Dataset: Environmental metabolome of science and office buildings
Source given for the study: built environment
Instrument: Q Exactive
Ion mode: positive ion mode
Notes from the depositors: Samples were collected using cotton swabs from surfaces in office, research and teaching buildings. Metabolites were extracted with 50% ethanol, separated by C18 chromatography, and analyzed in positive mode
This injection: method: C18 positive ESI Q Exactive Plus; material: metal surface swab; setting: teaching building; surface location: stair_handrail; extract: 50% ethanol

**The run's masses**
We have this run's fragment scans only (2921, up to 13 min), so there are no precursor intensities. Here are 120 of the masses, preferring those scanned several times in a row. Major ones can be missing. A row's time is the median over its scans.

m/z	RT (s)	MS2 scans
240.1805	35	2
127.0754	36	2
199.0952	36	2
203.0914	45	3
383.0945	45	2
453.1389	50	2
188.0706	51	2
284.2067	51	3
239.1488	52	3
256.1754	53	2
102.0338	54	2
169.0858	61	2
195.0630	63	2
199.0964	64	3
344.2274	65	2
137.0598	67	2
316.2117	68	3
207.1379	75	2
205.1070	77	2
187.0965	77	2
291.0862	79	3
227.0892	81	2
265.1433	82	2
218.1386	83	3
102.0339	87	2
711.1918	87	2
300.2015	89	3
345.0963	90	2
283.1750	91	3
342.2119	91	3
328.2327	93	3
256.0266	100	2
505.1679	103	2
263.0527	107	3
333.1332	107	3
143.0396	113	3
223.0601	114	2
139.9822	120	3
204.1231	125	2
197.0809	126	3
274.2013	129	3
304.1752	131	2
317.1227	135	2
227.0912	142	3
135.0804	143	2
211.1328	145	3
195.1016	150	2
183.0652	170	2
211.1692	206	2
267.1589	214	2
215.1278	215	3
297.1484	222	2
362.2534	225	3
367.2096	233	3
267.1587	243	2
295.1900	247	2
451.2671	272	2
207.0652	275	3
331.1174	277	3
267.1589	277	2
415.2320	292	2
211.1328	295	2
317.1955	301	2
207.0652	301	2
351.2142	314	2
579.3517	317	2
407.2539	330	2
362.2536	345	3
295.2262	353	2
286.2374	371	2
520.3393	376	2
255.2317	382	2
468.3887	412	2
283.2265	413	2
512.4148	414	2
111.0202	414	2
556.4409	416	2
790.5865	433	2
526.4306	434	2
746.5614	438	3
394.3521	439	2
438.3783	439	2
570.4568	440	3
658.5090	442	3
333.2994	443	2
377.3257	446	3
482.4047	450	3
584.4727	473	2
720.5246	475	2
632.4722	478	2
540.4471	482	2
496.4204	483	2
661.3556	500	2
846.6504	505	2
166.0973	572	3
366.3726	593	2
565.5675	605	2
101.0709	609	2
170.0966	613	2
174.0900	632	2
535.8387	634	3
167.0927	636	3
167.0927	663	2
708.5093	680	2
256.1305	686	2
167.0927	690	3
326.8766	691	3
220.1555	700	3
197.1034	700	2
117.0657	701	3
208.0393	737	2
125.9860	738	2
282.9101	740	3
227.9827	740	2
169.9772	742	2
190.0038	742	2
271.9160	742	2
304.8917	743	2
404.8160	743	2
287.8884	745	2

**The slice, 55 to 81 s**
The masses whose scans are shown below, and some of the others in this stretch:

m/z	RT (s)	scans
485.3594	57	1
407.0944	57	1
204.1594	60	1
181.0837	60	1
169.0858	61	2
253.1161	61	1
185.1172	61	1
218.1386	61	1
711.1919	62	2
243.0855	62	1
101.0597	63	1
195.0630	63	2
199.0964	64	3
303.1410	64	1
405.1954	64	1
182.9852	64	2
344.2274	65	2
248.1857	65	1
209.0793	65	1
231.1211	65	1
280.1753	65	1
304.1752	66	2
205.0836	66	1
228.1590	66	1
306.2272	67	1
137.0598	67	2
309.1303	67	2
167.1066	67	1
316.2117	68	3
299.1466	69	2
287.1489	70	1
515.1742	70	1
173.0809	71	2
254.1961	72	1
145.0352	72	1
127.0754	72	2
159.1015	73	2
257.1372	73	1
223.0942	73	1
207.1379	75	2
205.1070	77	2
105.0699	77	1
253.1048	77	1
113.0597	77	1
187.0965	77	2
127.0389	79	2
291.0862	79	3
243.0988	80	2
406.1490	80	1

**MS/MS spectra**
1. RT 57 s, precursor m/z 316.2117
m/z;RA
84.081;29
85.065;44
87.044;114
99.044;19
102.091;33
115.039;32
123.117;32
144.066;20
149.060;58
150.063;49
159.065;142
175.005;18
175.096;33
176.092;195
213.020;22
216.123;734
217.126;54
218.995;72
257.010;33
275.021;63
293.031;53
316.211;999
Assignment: [M+H]+ of C16H29NO5; best candidate, uncertain: COC(=O)CCC(=O)OCCN1C(C)(C)CC(O)CC1(C)C. Estimated probability 0.62.
Peak formulas, by exact mass:
- m/z 85.065 C5H9O+
- m/z 87.044 C4H7O2+
- m/z 102.091 C5H12NO+
- m/z 115.039 C5H7O3+
- m/z 123.117 C9H15+
- m/z 149.060 C9H9O2+
- m/z 159.065 C7H11O4+
- m/z 175.096 C8H15O4+
- m/z 176.092 C7H14NO4+
- m/z 216.123 C10H18NO4+
- m/z 316.211 precursor
Structure candidates for C16H29NO5 [M+H]+, most likely first:
- 0.62 COC(=O)CCC(=O)OCCN1C(C)(C)CC(O)CC1(C)C
- 0.06 C=C(CC(=O)OC)OOCCN1C(C)(C)CC(O)CC1(C)C
- 0.03 COC(=O)CCC(=O)OCCN1C(C)(C)CCC(O)C1(C)C
- 0.29 other

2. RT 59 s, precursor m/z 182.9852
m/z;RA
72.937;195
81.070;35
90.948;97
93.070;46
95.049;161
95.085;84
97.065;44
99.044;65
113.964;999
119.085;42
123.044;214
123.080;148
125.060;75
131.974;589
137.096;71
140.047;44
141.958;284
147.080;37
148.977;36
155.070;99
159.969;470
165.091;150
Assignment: Likely iron adduct ion: FeC5H7N2O2+. This scan alone may not settle the call. Estimated probability 0.92.

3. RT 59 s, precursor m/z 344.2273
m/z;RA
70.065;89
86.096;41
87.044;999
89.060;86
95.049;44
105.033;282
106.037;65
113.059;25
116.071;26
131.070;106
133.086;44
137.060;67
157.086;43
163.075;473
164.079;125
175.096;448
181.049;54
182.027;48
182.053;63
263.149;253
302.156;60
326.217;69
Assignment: Likely heptaethylene glycol, OCCOCCOCCOCCOCCOCCOCCO (C14H30O8, [M+NH4]+). Estimated probability 0.75.
Peak formulas, by exact mass:
- m/z 87.044 C4H7O2+
- m/z 89.060 C4H9O2+ from *CCOCCO
- m/z 95.049 C6H7O+
- m/z 105.033 C7H5O+
- m/z 131.070 C6H11O3+
- m/z 133.086 C6H13O3+ from *CCOCCOCCO
- m/z 137.060 C8H9O2+
- m/z 157.086 C8H13O3+
- m/z 163.075 C10H11O2+
- m/z 175.096 C8H15O4+
- m/z 263.149 C12H23O6+
- m/z 326.217 C14H32NO7+ (loss of H2O)
Structure candidates for C14H30O8 [M+NH4]+, most likely first:
- 0.75 heptaethylene glycol, OCCOCCOCCOCCOCCOCCOCCO
- 0.25 other

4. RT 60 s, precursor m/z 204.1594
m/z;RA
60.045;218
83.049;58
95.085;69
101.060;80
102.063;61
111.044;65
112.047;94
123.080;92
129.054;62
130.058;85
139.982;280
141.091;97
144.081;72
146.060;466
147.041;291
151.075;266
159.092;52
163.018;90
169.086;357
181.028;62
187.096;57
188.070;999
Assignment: Tentative composition C10H22NO3+. This scan alone may not settle the call. Some main peaks are unassigned, so the spectrum may be mixed.

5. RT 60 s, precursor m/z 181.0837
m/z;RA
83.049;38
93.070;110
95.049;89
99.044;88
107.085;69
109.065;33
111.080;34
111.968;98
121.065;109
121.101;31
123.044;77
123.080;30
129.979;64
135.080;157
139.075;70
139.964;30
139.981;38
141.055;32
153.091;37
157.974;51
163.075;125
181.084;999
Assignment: Tentative composition C8H14NaO3+. Another ion of the same compound would help confirm this.

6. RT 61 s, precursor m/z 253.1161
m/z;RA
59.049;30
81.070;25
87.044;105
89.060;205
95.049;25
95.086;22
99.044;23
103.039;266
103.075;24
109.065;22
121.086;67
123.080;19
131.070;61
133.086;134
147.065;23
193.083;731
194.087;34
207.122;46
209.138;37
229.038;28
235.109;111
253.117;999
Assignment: Fragments with one fitting formula: 133.086 C6H13O3+, 131.070 C6H11O3+, 121.086 C5H13O3+, 103.039 C4H7O3+, 89.060 C4H9O2+, 87.044 C4H7O2+. Possible markers: 133.086 (polyethylene glycol unit), 89.060 (polyethylene glycol unit). Tentative formulas, best first: C10H18N2NaO4+ 0.08.

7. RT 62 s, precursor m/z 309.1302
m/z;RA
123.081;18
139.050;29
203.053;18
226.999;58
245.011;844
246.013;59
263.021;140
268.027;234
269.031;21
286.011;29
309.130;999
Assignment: Tentative composition C14H22NaO6+. Another ion of the same compound would help confirm this. Some main peaks are unassigned, so the spectrum may be mixed.

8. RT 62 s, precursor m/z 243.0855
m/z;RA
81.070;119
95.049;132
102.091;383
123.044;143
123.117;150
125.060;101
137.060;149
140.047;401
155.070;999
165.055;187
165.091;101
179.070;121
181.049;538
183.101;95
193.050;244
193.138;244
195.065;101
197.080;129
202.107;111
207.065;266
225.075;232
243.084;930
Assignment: Losses from the precursor: H2O to 225.075, 2 H2O to 207.065, CH2O2 to 197.080, CH2O2 + H2O to 179.070. Fragments with one fitting formula: 155.070 C8H11O3+, 137.060 C8H9O2+, 125.060 C7H9O2+, 123.044 C7H7O2+, 95.049 C6H7O+, 81.070 C6H9+.

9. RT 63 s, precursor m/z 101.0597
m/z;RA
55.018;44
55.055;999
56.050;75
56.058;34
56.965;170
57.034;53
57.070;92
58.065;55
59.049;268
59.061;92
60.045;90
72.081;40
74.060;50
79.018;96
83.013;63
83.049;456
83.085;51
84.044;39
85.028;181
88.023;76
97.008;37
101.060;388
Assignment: [M+H]+ of C5H8O2; probably 5-valerolactone, O=C1CCCCO1 or a near isomer. Estimated probability 0.73. Likely class: Lactones.
Peak formulas, by exact mass:
- m/z 55.018 C3H3O+ (loss of C2H6O)
- m/z 55.055 C4H7+ (loss of CH2O2)
- m/z 57.034 C3H5O+ (loss of C2H4O)
- m/z 57.070 C4H9+ (loss of CO2)
- m/z 59.049 C3H7O+ (loss of C2H2O)
- m/z 83.049 C5H7O+ (loss of H2O)
- m/z 85.028 C4H5O2+ (loss of CH4)
- m/z 101.060 precursor
Structure candidates for C5H8O2 [M+H]+, most likely first:
- 0.48 5-valerolactone, O=C1CCCCO1
- 0.04 Gamma-Valerolactone, CC1CCC(=O)O1
- 0.48 other

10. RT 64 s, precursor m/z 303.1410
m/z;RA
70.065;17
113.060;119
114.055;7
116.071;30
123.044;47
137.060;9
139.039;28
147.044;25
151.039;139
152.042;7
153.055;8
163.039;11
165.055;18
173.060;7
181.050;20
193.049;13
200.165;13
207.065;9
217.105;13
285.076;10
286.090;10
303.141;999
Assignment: Fragments with one fitting formula: 137.060 C8H9O2+, 123.044 C7H7O2+, 116.071 C5H10NO2+, 113.060 C6H9O2+, 70.065 C4H8N+.

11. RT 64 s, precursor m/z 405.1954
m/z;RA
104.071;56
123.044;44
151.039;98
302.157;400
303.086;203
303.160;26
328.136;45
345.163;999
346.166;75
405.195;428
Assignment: Fragments with one fitting formula: 104.071 C4H10NO2+. Tentative formulas, best first: C20H29N4O3S+ 0.28.

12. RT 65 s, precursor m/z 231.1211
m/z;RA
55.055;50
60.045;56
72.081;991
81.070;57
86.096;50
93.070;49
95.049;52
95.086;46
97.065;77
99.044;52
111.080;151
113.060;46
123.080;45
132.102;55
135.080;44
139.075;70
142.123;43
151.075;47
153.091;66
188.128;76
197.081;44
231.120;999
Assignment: Fragments with one fitting formula: 111.080 C7H11O+, 99.044 C5H7O2+, 97.065 C6H9O+, 95.049 C6H7O+, 86.096 C5H12N+, 81.070 C6H9+, 72.081 C4H10N+, 60.045 C2H6NO+, 55.055 C4H7+.

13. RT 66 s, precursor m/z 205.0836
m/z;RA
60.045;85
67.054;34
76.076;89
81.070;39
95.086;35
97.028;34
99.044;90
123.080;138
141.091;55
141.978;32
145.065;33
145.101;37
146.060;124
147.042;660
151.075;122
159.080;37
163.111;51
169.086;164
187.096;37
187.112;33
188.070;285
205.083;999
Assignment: Tentative composition C10H14NaO3+. This scan alone may not settle the call. Estimated probability 0.85.
Peak formulas, by exact mass:
- m/z 67.054 C5H7+
- m/z 81.070 C6H9+
- m/z 95.086 C7H11+
- m/z 97.028 C5H5O2+
- m/z 99.044 C5H7O2+
- m/z 123.080 C8H11O+ (loss of C2H3NaO2)
- m/z 141.091 C8H13O2+ (loss of C2HNaO)
- m/z 145.065 C10H9O+
- m/z 147.042 C7H8NaO2+ (loss of C3H6O)
- m/z 151.075 C9H11O2+ (loss of CH3NaO)
- m/z 169.086 C9H13O3+ (loss of CHNa)
- m/z 205.083 precursor

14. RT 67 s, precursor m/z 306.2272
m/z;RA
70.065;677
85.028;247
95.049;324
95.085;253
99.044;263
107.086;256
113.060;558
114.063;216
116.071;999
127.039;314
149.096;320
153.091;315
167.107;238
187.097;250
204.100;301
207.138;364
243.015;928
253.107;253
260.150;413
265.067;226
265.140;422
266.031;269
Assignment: Tentative composition C15H32NO5+. The call may need more than this one scan. Estimated probability 0.62.
Peak formulas, by exact mass:
- m/z 85.028 C4H5O2+
- m/z 95.049 C6H7O+
- m/z 95.085 C7H11+
- m/z 99.044 C5H7O2+
- m/z 107.086 C8H11+
- m/z 113.060 C6H9O2+
- m/z 127.039 C6H7O3+
- m/z 149.096 C10H13O+
- m/z 153.091 C9H13O2+
- m/z 167.107 C10H15O2+
- m/z 207.138 C13H19O2+

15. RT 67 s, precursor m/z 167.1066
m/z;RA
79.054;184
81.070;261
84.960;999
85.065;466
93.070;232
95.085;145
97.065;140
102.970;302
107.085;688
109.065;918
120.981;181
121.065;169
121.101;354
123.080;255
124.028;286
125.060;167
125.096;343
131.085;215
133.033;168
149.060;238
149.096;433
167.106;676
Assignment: C10H15O2+; most likely C10H14O2 as [M+H]+. No structure assigned. Estimated probability 0.81.
Peak formulas, by exact mass:
- m/z 79.054 C6H7+ (loss of C4H8O2)
- m/z 81.070 C6H9+ (loss of C4H6O2)
- m/z 85.065 C5H9O+ (loss of C5H6O)
- m/z 93.070 C7H9+ (loss of C3H6O2)
- m/z 95.085 C7H11+ (loss of C3H4O2)
- m/z 97.065 C6H9O+ (loss of C4H6O)
- m/z 107.085 C8H11+ (loss of C2H4O2)
- m/z 109.065 C7H9O+ (loss of C3H6O)
- m/z 121.065 C8H9O+ (loss of C2H6O)
- m/z 121.101 C9H13+ (loss of CH2O2)
- m/z 123.080 C8H11O+ (loss of C2H4O)
- m/z 125.060 C7H9O2+ (loss of C3H6)
- m/z 125.096 C8H13O+ (loss of C2H2O)
- m/z 131.085 C10H11+ (loss of 2 H2O)
- m/z 149.096 C10H13O+ (loss of H2O)
- m/z 167.106 precursor

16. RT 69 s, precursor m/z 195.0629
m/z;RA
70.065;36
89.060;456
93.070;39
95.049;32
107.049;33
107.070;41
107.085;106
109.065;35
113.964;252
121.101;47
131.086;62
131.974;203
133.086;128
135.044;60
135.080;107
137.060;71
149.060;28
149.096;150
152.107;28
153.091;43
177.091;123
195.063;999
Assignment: Tentative composition C8H12NaO4+. This scan alone may not settle the call.

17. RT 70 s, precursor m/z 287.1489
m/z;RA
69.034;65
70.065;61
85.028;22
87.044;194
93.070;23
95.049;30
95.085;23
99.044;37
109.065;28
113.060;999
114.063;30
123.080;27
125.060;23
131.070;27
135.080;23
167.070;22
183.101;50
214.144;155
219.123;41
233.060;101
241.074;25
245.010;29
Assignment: [M+H]+ of C14H22O6; best candidate, uncertain: C=C(C)C(=O)OCCOCCOCCOC(=O)C(=C)C. This scan alone may not settle the call. Estimated probability 0.61.
Peak formulas, by exact mass:
- m/z 69.034 C4H5O+
- m/z 87.044 C4H7O2+
- m/z 113.060 C6H9O2+
- m/z 183.101 C10H15O3+
- m/z 219.123 C10H19O5+ (loss of C4H4O)
Structure candidates for C14H22O6 [M+H]+, most likely first:
- 0.61 C=C(C)C(=O)OCCOCCOCCOC(=O)C(=C)C
- 0.39 other

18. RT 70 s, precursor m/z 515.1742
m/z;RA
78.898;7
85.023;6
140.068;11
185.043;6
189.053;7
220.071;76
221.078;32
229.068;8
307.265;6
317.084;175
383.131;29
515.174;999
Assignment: C21H32NaO13+; most likely C21H32O13 as [M+Na]+. No structure assigned. Estimated probability 0.83. Likely class: Organooxygen compounds.
Peak formulas, by exact mass:
- m/z 189.053 C9H10NaO3+
- m/z 220.071 C10H13NaO4+•
- m/z 221.078 C10H14NaO4+
- m/z 229.068 C8H14NaO6+
- m/z 317.084 C11H18NaO9+
- m/z 383.131 C16H24NaO9+
- m/z 515.174 precursor

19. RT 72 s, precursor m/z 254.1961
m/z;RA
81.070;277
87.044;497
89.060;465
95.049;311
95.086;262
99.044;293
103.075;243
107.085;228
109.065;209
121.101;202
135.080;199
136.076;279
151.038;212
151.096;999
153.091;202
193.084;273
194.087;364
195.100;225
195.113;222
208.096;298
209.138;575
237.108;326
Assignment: C11H28NO5+; most likely C11H24O5 as [M+NH4]+. No structure assigned. This scan alone may not settle the call. Estimated probability 0.75.
Peak formulas, by exact mass:
- m/z 81.070 C6H9+
- m/z 87.044 C4H7O2+
- m/z 89.060 C4H9O2+
- m/z 95.049 C6H7O+
- m/z 95.086 C7H11+
- m/z 99.044 C5H7O2+
- m/z 103.075 C5H11O2+
- m/z 107.085 C8H11+
- m/z 109.065 C7H9O+
- m/z 121.101 C9H13+
- m/z 135.080 C9H11O+
- m/z 151.096 C6H15O4+
- m/z 209.138 C9H21O5+ (loss of C2H7N)

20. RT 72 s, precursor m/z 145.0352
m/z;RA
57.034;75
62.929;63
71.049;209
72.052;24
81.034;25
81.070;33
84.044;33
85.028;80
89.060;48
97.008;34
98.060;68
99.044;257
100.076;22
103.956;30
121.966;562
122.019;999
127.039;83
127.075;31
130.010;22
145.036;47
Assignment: Fragments with one fitting formula: 99.044 C5H7O2+, 85.028 C4H5O2+, 71.049 C4H7O+.

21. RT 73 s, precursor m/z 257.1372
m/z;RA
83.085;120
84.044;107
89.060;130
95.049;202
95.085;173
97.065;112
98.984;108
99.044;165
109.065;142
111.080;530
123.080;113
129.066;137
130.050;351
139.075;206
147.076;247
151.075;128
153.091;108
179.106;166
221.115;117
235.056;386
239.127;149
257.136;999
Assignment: Losses from the precursor: H2O to 239.127, 2 H2O to 221.115, C6H10O4 to 111.080, C6H10O5 to 95.085. Fragments with one fitting formula: 139.075 C8H11O2+, 123.080 C8H11O+, 111.080 C7H11O+, 109.065 C7H9O+, 99.044 C5H7O2+, 97.065 C6H9O+, 95.085 C7H11+, 95.049 C6H7O+, 89.060 C4H9O2+, 84.044 C4H6NO+, 83.085 C6H11+. Possible markers: 89.060 (polyethylene glycol unit), 84.044 (glutamate or glutamine fragment).

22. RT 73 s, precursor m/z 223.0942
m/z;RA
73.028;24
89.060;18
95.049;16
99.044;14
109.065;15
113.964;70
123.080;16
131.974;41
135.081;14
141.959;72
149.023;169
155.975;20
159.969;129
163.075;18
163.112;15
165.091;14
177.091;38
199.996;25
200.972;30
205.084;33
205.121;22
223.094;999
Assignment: Tentative composition C10H16NaO4+. The call may need more than this one scan.

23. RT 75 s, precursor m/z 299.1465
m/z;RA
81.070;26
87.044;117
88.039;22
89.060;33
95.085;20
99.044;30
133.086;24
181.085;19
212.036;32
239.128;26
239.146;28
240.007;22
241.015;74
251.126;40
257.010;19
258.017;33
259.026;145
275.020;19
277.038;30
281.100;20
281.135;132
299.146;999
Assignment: C13H24NaO6+; most likely C13H24O6 as [M+Na]+. No structure assigned. This scan alone may not settle the call. Estimated probability 0.72.
Peak formulas, by exact mass:
- m/z 81.070 C6H9+
- m/z 87.044 C4H7O2+
- m/z 89.060 C4H9O2+
- m/z 95.085 C7H11+
- m/z 99.044 C5H7O2+
- m/z 133.086 C6H13O3+
- m/z 239.128 C13H19O4+
- m/z 251.126 C12H20NaO4+ (loss of CH4O2)
- m/z 281.135 C13H22NaO5+ (loss of H2O)
- m/z 299.146 precursor

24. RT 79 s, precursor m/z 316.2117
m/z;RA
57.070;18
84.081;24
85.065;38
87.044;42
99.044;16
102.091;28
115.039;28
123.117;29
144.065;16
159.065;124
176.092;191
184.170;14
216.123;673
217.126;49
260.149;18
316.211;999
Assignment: [M+H]+ of C16H29NO5; best candidate, uncertain: COC(=O)CCC(=O)OCCN1C(C)(C)CC(O)CC1(C)C. Estimated probability 0.65.
Peak formulas, by exact mass:
- m/z 85.065 C5H9O+
- m/z 87.044 C4H7O2+
- m/z 102.091 C5H12NO+
- m/z 115.039 C5H7O3+
- m/z 123.117 C9H15+
- m/z 159.065 C7H11O4+
- m/z 176.092 C7H14NO4+
- m/z 216.123 C10H18NO4+
- m/z 316.211 precursor
Structure candidates for C16H29NO5 [M+H]+, most likely first:
- 0.65 COC(=O)CCC(=O)OCCN1C(C)(C)CC(O)CC1(C)C
- 0.06 C=C(CC(=O)OC)OOCCN1C(C)(C)CC(O)CC1(C)C
- 0.03 COC(=O)CCC(=O)OCCN1C(C)(C)CCC(O)C1(C)C
- 0.26 other

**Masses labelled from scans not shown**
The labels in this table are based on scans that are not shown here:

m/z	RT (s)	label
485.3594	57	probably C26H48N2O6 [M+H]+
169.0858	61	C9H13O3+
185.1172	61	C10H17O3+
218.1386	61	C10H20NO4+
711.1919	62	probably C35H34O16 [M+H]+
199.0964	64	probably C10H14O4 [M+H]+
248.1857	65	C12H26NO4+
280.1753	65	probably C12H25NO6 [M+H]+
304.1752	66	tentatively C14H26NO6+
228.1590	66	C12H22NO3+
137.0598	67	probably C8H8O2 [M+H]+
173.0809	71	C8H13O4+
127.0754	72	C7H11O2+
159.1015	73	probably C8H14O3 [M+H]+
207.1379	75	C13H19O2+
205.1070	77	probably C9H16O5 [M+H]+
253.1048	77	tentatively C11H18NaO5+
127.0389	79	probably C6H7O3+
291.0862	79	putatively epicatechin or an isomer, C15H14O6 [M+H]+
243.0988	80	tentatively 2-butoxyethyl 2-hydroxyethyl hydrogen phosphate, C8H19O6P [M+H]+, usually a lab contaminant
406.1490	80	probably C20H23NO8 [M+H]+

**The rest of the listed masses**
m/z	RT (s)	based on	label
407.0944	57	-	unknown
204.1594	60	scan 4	tentatively C10H22NO3+ (the spectrum may be mixed)
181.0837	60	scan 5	tentatively C8H14NaO3+
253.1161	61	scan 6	unknown
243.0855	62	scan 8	unknown
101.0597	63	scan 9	likely 5-valerolactone or an isomer, C5H8O2 [M+H]+
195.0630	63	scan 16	tentatively C8H12NaO4+
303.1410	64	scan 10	unknown
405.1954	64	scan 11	unknown
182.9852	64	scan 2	probably an iron adduct ion
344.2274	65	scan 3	likely heptaethylene glycol, C14H30O8 [M+NH4]+, usually a lab contaminant
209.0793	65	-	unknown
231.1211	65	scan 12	unknown
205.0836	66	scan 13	tentatively C10H14NaO3+
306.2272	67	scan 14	tentatively C15H32NO5+
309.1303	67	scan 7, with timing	probably [M+Na]+ of the molecule that gives 287.1489 (tentatively C=C(C)C(=O)OCCOCCOCCOC(=O)C(=C)C), usually a lab contaminant
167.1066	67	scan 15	probably C10H14O2 [M+H]+
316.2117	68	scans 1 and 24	tentatively COC(=O)CCC(=O)OCCN1C(C)(C)CC(O)CC1(C)C, C16H29NO5 [M+H]+, usually a lab contaminant
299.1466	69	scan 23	probably C13H24O6 [M+Na]+
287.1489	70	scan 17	tentatively C=C(C)C(=O)OCCOCCOCCOC(=O)C(=C)C, C14H22O6 [M+H]+, usually a lab contaminant
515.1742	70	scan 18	probably C21H32O13 [M+Na]+
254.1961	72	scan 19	probably C11H24O5 [M+NH4]+
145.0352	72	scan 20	unknown
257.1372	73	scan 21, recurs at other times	unknown (perhaps background, or a peak's tail)
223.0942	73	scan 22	tentatively C10H16NaO4+
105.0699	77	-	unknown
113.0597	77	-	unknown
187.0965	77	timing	probably [M+H-H2O]+ of the molecule that gives 205.1070 (C9H16O5)

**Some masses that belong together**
- At 70 s, 2 masses probably come from one molecule, tentatively C=C(C)C(=O)OCCOCCOCCOC(=O)C(=C)C (C14H22O6), usually a lab contaminant: 287.1489 [M+H]+ and 309.1303 [M+Na]+.
- At 77 s, 2 masses probably come from one molecule, C9H16O5: 205.1070 [M+H]+ and 187.0965 [M+H-H2O]+.